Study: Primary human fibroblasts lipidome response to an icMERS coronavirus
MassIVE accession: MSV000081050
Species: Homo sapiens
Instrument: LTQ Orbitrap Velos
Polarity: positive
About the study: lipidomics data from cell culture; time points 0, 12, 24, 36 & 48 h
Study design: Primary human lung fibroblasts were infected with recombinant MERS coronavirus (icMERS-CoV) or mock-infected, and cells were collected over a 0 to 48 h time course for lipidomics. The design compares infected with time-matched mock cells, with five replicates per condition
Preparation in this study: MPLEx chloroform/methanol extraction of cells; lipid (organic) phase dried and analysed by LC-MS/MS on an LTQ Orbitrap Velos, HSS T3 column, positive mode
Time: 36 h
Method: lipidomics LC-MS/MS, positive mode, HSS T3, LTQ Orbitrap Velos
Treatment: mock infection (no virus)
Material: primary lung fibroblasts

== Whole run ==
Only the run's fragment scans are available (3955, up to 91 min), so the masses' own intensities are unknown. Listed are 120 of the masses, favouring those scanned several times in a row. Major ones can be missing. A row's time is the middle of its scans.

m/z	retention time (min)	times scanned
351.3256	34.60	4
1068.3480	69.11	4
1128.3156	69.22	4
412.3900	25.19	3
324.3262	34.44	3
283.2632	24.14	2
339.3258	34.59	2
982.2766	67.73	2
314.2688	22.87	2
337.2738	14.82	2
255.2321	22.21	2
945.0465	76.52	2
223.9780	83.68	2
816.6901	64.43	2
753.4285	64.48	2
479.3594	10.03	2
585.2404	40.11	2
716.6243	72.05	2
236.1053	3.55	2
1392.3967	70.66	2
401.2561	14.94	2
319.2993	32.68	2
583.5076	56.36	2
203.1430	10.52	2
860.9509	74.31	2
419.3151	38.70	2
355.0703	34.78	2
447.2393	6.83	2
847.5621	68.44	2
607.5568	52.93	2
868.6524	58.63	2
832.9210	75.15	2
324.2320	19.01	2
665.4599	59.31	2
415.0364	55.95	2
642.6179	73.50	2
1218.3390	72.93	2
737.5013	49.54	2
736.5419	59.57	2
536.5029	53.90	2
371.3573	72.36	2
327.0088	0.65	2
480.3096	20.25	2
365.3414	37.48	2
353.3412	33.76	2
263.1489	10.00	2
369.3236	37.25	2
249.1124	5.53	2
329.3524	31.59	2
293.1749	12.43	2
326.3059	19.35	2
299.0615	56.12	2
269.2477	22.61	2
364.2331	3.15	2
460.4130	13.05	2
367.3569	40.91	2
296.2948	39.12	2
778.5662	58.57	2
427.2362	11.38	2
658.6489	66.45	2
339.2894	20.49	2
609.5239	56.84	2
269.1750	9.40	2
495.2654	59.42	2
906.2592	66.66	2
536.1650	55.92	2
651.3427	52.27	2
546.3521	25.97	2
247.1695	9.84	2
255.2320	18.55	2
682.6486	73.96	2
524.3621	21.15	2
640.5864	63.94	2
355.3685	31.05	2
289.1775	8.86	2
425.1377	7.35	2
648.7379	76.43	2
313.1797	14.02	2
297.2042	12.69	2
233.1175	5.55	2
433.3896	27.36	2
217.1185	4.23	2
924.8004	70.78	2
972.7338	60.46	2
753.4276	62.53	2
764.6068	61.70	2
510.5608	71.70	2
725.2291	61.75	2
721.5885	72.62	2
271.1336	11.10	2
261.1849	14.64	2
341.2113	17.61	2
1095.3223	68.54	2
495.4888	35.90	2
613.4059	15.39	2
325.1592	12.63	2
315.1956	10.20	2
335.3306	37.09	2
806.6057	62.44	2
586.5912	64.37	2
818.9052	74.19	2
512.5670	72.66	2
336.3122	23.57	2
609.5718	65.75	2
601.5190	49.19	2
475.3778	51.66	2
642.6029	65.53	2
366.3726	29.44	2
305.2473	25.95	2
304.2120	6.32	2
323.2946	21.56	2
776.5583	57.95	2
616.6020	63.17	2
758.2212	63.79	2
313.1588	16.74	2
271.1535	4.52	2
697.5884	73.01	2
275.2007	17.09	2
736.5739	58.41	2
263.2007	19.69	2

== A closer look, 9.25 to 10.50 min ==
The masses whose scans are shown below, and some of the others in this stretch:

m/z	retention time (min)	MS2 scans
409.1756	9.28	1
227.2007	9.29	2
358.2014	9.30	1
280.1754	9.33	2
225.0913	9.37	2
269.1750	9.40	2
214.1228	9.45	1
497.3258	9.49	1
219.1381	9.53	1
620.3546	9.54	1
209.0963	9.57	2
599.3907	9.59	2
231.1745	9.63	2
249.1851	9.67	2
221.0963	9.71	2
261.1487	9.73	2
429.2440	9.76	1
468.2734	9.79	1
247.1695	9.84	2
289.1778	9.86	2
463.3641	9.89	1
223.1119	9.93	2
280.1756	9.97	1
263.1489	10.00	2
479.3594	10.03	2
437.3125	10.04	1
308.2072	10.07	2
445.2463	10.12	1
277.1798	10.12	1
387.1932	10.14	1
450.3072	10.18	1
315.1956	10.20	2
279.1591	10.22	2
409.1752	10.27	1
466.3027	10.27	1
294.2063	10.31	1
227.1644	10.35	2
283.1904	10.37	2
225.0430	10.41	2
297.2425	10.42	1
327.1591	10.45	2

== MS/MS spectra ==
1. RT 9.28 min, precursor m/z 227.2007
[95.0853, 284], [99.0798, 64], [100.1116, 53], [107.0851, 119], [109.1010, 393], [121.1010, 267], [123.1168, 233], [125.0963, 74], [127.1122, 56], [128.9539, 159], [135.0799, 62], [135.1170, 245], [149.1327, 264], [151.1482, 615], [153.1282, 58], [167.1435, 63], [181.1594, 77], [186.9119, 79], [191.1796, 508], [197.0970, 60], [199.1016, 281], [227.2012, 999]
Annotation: Likely formula C14H26O2 ([M+H]+, ion C14H27O2+). (p = 0.96).
Peak assignments: 95.0853 = C7H11+ loss of C7H16O2; 99.0798 = C6H11O+ loss of C8H16O; 107.0851 = C8H11+; 109.1010 = C8H13+ loss of C6H14O2; 121.1010 = C9H13+; 123.1168 = C9H15+ loss of C5H12O2; 125.0963 = C8H13O+ loss of C6H14O; 127.1122 = C8H15O+ loss of C6H12O; 149.1327 = C11H17+; 151.1482 = C11H19+ loss of C3H8O2; 153.1282 = C10H17O+ loss of C4H10O; 167.1435 = C11H19O+ loss of C3H8O; 181.1594 = C12H21O+ loss of C2H6O; 191.1796 = C14H23+ loss of 2 H2O; 227.2012 = precursor

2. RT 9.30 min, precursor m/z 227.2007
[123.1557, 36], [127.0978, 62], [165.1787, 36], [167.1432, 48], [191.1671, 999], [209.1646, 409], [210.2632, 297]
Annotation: Ion formula C14H27O2+; adduct and structure open. A better scan would help confirm this. Much of the strong signal is not assigned to this ion.

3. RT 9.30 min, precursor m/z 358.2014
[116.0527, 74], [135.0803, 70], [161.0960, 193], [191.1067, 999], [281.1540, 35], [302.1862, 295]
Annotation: [M+NH4]+ of C21H24O4, probably Bisphenol A diglycidyl ether, CC(C)(c1ccc(OCC2CO2)cc1)c1ccc(OCC2CO2)cc1. (p = 0.86). Likely class: Benzene and substituted derivatives.
Possible structures for C21H24O4 [M+NH4]+ (probability): 86% Bisphenol A diglycidyl ether, CC(C)(c1ccc(OCC2CO2)cc1)c1ccc(OCC2CO2)cc1; 3% CC(C)(c1ccc(OCC2CO2)cc1)c1ccc(OC2COC2)cc1; 11% other
Peak assignments: 135.0803 = C9H11O+; 161.0960 = C11H13O+ loss of C10H15NO3; 191.1067 = C12H15O2+ loss of C9H13NO2

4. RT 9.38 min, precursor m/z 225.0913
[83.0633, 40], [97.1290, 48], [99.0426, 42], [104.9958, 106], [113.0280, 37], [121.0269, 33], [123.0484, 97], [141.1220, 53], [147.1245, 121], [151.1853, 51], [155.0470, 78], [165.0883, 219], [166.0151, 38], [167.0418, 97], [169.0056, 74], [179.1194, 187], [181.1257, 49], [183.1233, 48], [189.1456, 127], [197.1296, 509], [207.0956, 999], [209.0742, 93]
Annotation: Ion formula C15H13O2+; adduct and structure open. A better scan would help confirm this. Much of the strong signal is not assigned to this ion.

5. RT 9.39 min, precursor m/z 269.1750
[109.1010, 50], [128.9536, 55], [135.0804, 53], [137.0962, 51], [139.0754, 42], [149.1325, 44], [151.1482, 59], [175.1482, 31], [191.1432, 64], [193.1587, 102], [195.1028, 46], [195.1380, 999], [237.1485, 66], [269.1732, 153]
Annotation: Likely formula C15H24O4 ([M+H]+, ion C15H25O4+). (p = 0.89).
Peak assignments: 109.1010 = C8H13+ loss of C7H12O4; 135.0804 = C9H11O+ loss of C6H14O3; 137.0962 = C9H13O+ loss of C6H12O3; 139.0754 = C8H11O2+ loss of C7H14O2; 149.1325 = C11H17+ loss of C4H8O4; 151.1482 = C11H19+ loss of C4H6O4; 191.1432 = C13H19O+ loss of C2H6O3; 193.1587 = C13H21O+ loss of C2H4O3; 195.1380 = C12H19O2+ loss of C3H6O2; 237.1485 = C14H21O3+ loss of CH4O; 269.1732 = precursor

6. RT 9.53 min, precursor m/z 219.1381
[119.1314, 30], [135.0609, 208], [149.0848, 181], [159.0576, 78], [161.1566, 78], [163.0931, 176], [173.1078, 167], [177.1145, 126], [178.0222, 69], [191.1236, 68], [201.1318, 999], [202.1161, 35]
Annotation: Ion formula C14H19O2+; adduct and structure open. A better scan would help confirm this. Much of the strong signal is not assigned to this ion.

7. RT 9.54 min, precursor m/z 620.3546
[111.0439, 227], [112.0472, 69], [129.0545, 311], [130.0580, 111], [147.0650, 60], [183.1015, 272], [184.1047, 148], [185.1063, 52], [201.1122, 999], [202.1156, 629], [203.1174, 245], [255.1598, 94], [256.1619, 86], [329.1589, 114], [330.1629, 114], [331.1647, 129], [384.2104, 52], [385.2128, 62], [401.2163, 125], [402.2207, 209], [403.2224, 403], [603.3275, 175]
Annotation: Precursor loses NH3 to 603.3275. Low-mass fragments fit 129.0545 C6H9O3+, 111.0439 C6H7O2+. No confident formula. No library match.

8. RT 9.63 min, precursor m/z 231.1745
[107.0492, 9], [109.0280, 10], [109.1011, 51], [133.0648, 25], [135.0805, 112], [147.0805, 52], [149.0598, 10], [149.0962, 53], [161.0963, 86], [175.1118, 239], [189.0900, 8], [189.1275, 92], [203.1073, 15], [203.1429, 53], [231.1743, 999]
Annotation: Ion formula C16H23O+; adduct and structure open. (p = 0.99).
Peak assignments: 109.1011 = C8H13+ loss of C8H10O; 133.0648 = C9H9O+ loss of C7H14; 135.0805 = C9H11O+ loss of C7H12; 147.0805 = C10H11O+ loss of C6H12; 149.0962 = C10H13O+ loss of C6H10; 161.0963 = C11H13O+ loss of C5H10; 175.1118 = C12H15O+ loss of C4H8; 189.1275 = C13H17O+ loss of C3H6; 203.1429 = C14H19O+ loss of C2H4; 231.1743 = precursor

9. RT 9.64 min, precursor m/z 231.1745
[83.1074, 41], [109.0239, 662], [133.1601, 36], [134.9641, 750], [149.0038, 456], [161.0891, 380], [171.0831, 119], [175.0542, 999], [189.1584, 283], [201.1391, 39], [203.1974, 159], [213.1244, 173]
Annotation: Ion formula C16H23O+; adduct and structure open. A better scan would help confirm this. Much of the strong signal is not assigned to this ion.

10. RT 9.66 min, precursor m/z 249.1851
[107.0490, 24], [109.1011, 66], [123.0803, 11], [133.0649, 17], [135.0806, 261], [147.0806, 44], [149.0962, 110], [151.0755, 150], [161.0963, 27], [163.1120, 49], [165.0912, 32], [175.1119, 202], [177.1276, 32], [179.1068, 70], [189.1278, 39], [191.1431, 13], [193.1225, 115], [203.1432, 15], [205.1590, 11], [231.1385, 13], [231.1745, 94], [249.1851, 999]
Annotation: Ion formula C16H25O2+; adduct and structure open. (p = 1.00).
Peak assignments: 107.0490 = C7H7O+ loss of C9H18O; 109.1011 = C8H13+ loss of C8H12O2; 123.0803 = C8H11O+ loss of C8H14O; 133.0649 = C9H9O+ loss of C7H16O; 135.0806 = C9H11O+ loss of C7H14O; 147.0806 = C10H11O+ loss of C6H14O; 149.0962 = C10H13O+ loss of C6H12O; 151.0755 = C9H11O2+ loss of C7H14; 161.0963 = C11H13O+ loss of C5H12O; 163.1120 = C11H15O+ loss of C5H10O; 165.0912 = C10H13O2+ loss of C6H12; 175.1119 = C12H15O+ loss of C4H10O; 177.1276 = C12H17O+ loss of C4H8O; 179.1068 = C11H15O2+ loss of C5H10; 189.1278 = C13H17O+ loss of C3H8O; 191.1431 = C13H19O+ loss of C3H6O; 193.1225 = C12H17O2+ loss of C4H8; 203.1432 = C14H19O+ loss of C2H6O; 205.1590 = C14H21O+ loss of C2H4O; 231.1745 = C16H23O+ loss of H2O; 249.1851 = precursor

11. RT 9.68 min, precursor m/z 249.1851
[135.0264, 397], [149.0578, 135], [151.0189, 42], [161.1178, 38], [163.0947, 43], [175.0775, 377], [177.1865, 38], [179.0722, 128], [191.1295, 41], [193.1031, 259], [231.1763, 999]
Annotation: Ion formula C16H25O2+; adduct and structure open. A better scan would help confirm this. Much of the strong signal is not assigned to this ion.

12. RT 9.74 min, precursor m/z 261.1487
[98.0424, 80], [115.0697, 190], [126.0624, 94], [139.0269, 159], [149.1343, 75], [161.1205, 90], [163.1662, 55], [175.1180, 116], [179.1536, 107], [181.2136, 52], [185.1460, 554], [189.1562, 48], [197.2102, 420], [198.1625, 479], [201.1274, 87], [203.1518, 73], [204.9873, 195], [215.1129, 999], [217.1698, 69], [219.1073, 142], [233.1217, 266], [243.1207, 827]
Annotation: Ion formula C16H21O3+; adduct and structure open. A better scan would help confirm this. Much of the strong signal is not assigned to this ion.

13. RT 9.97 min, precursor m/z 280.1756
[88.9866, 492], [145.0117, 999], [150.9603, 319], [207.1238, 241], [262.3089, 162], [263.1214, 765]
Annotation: Tentative composition C12H26NO6+. This ion alone may not settle the call.

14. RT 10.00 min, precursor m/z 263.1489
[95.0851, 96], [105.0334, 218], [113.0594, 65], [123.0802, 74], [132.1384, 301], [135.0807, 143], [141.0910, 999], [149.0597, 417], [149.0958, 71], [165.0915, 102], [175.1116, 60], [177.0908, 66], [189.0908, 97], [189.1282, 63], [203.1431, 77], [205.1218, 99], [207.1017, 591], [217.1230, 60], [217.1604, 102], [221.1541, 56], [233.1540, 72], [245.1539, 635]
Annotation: Likely formula C12H22O6 ([M+H]+, ion C12H23O6+). This ion alone may not settle the call. (p = 0.81).
Peak assignments: 95.0851 = C7H11+ loss of C5H12O6; 105.0334 = C7H5O+; 113.0594 = C6H9O2+ loss of C6H14O4; 123.0802 = C8H11O+; 135.0807 = C9H11O+; 141.0910 = C8H13O2+ loss of C4H10O4; 149.0597 = C9H9O2+; 149.0958 = C10H13O+; 165.0915 = C10H13O2+; 177.0908 = C11H13O2+

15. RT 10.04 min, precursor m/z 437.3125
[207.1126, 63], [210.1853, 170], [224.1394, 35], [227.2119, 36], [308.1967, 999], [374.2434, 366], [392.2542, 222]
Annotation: Precursor loses C2H7N to 392.2542. Candidate ion formulas, none certain: C23H41N4O4+, score 0.62. If right, neutral C23H40N4O4, [M+H]+. If C23H41N4O4+: assigned product ions: 392.2542 C21H34N3O4+, 374.2434 C21H32N3O3+, 308.1967 C16H26N3O3+, 210.1853 C13H24NO+, 207.1126 C11H15N2O2+. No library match.

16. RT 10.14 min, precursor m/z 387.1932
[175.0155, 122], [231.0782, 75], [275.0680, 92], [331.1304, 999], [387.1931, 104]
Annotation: Precursor loses C4H8 to 331.1304. Candidate ion formulas, none certain: C19H32O6P+, score 0.54; C24H28NaO3+, score 0.09. If C19H32O6P+: fragments: 331.1304 C15H24O6P+, 275.0680 C11H16O6P+, 231.0782 C10H16O4P+, 175.0155 C6H8O4P+. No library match.

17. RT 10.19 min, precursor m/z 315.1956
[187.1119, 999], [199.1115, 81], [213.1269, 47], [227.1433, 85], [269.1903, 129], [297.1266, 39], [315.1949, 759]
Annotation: C20H26O3, seen as [M+H]+. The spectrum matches 1,4a-dimethyl-9-oxo-7-propan-2-yl-3,4,10,10a-tetrahydro-2H-phenanthrene-1-carboxylic acid, CC(C)c1ccc2c(c1)C(=O)CC1C(C)(C(=O)O)CCCC21C (MSI level 2).
Peak assignments: 187.1119 = C13H15O+ loss of C7H12O2; 199.1115 = C14H15O+ loss of C6H12O2; 213.1269 = C15H17O+ loss of C5H10O2; 227.1433 = C16H19O+ loss of C4H8O2; 269.1903 = C19H25O+ loss of CH2O2; 315.1949 = precursor

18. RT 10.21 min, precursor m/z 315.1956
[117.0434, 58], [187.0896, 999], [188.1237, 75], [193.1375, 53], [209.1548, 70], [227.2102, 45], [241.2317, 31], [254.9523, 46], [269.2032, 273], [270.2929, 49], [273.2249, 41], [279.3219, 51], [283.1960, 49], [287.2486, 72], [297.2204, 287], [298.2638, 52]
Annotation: Ion formula C20H27O3+; adduct and structure open. A better scan would help confirm this. Much of the strong signal is not assigned to this ion.

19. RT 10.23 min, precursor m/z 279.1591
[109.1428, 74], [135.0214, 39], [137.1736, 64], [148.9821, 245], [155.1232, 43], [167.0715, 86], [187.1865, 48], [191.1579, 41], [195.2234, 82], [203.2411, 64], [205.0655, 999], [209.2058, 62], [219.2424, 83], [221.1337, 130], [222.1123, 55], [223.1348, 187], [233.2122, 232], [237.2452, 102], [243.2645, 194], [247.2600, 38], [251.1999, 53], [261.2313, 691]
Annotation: Ion formula C16H23O4+; adduct and structure open. A better scan would help confirm this. Much of the strong signal is not assigned to this ion.

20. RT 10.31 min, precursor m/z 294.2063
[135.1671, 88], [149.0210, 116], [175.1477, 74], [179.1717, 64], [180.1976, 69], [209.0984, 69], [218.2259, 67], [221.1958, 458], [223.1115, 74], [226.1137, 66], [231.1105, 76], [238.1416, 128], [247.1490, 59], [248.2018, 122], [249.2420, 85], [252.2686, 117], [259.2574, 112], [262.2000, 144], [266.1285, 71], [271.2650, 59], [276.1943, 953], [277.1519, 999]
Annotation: Likely formula C17H27NO3 ([M+H]+, ion C17H28NO3+). Much of the strong signal is not assigned to this ion.

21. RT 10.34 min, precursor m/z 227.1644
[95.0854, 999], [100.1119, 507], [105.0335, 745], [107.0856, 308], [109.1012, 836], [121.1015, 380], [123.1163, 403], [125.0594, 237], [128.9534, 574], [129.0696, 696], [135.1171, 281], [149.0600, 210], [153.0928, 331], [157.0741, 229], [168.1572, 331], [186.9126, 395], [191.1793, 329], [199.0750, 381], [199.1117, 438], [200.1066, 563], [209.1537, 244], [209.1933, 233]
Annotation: Ion formula C13H23O3+; adduct and structure open. (p = 0.93).
Peak assignments: 95.0854 = C7H11+ loss of C6H12O3; 105.0335 = C7H5O+; 107.0856 = C8H11+ loss of C5H12O3; 109.1012 = C8H13+ loss of C5H10O3; 121.1015 = C9H13+ loss of C4H10O3; 123.1163 = C9H15+ loss of C4H8O3; 125.0594 = C7H9O2+ loss of C6H14O; 129.0696 = C10H9+; 135.1171 = C10H15+ loss of C3H8O3; 209.1537 = C13H21O2+ loss of H2O

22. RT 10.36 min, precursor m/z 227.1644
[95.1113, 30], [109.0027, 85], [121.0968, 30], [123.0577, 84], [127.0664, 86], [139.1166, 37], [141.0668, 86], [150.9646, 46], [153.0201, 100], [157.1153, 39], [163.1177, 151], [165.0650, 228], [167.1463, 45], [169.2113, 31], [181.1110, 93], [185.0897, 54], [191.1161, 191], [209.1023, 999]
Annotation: Ion formula C13H23O3+; adduct and structure open. A better scan would help confirm this. Much of the strong signal is not assigned to this ion.

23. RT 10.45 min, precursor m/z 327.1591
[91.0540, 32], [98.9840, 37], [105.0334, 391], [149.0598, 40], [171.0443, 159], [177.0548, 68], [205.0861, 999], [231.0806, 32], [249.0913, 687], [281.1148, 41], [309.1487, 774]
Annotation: Ion formula C20H23O4+; adduct and structure open. (p = 1.00).
Peak assignments: 105.0334 = C7H5O+; 149.0598 = C9H9O2+ loss of C11H14O2; 171.0443 = C11H7O2+ loss of C9H16O2; 177.0548 = C10H9O3+ loss of C10H14O; 205.0861 = C12H13O3+ loss of C8H10O; 249.0913 = C17H13O2+; 309.1487 = C20H21O3+ loss of H2O

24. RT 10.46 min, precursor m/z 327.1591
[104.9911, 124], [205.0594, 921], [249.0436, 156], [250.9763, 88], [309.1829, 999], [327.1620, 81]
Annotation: Ion formula C20H23O4+; adduct and structure open. A better scan would help confirm this. Much of the strong signal is not assigned to this ion.

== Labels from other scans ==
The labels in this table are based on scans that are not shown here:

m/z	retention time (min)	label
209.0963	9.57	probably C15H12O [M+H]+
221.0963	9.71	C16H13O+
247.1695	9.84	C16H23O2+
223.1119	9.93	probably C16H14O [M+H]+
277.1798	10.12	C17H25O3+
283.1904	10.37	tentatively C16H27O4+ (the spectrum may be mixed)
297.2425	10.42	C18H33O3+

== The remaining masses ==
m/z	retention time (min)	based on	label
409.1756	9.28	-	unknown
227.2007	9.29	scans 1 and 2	probably C14H26O2 [M+H]+
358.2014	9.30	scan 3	likely Bisphenol A diglycidyl ether, C21H24O4 [M+NH4]+, usually a lab contaminant
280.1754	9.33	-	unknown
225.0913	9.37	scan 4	probably C15H13O2+ (the spectrum may be mixed)
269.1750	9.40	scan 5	probably C15H24O4 [M+H]+
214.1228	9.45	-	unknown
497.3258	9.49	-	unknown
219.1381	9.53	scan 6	probably C14H19O2+ (the spectrum may be mixed)
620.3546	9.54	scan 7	unknown
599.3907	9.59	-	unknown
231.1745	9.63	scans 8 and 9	C16H23O+
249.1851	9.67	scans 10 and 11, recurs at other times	C16H25O2+ (perhaps background, or a peak's tail)
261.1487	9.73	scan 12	probably C16H21O3+ (the spectrum may be mixed)
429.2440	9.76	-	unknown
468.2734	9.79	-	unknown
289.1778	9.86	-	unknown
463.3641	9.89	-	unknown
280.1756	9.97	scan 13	tentatively C12H26NO6+
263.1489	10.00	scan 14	probably C12H22O6 [M+H]+
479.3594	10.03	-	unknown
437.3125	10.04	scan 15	unknown
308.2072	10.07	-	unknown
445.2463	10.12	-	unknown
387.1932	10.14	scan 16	unknown
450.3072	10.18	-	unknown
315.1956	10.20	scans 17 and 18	putatively 1,4a-dimethyl-9-oxo-7-propan-2-yl-3,4,10,10a-tetrahydro-2H-phenanthrene-1-carboxylic acid, C20H26O3 [M+H]+
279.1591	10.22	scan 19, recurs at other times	probably C16H23O4+ (the spectrum may be mixed) (perhaps background, or a peak's tail)
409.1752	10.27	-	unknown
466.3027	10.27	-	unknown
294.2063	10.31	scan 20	probably C17H27NO3 [M+H]+ (the spectrum may be mixed)
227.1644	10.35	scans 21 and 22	C13H23O3+
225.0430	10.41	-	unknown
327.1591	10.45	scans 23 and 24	C20H23O4+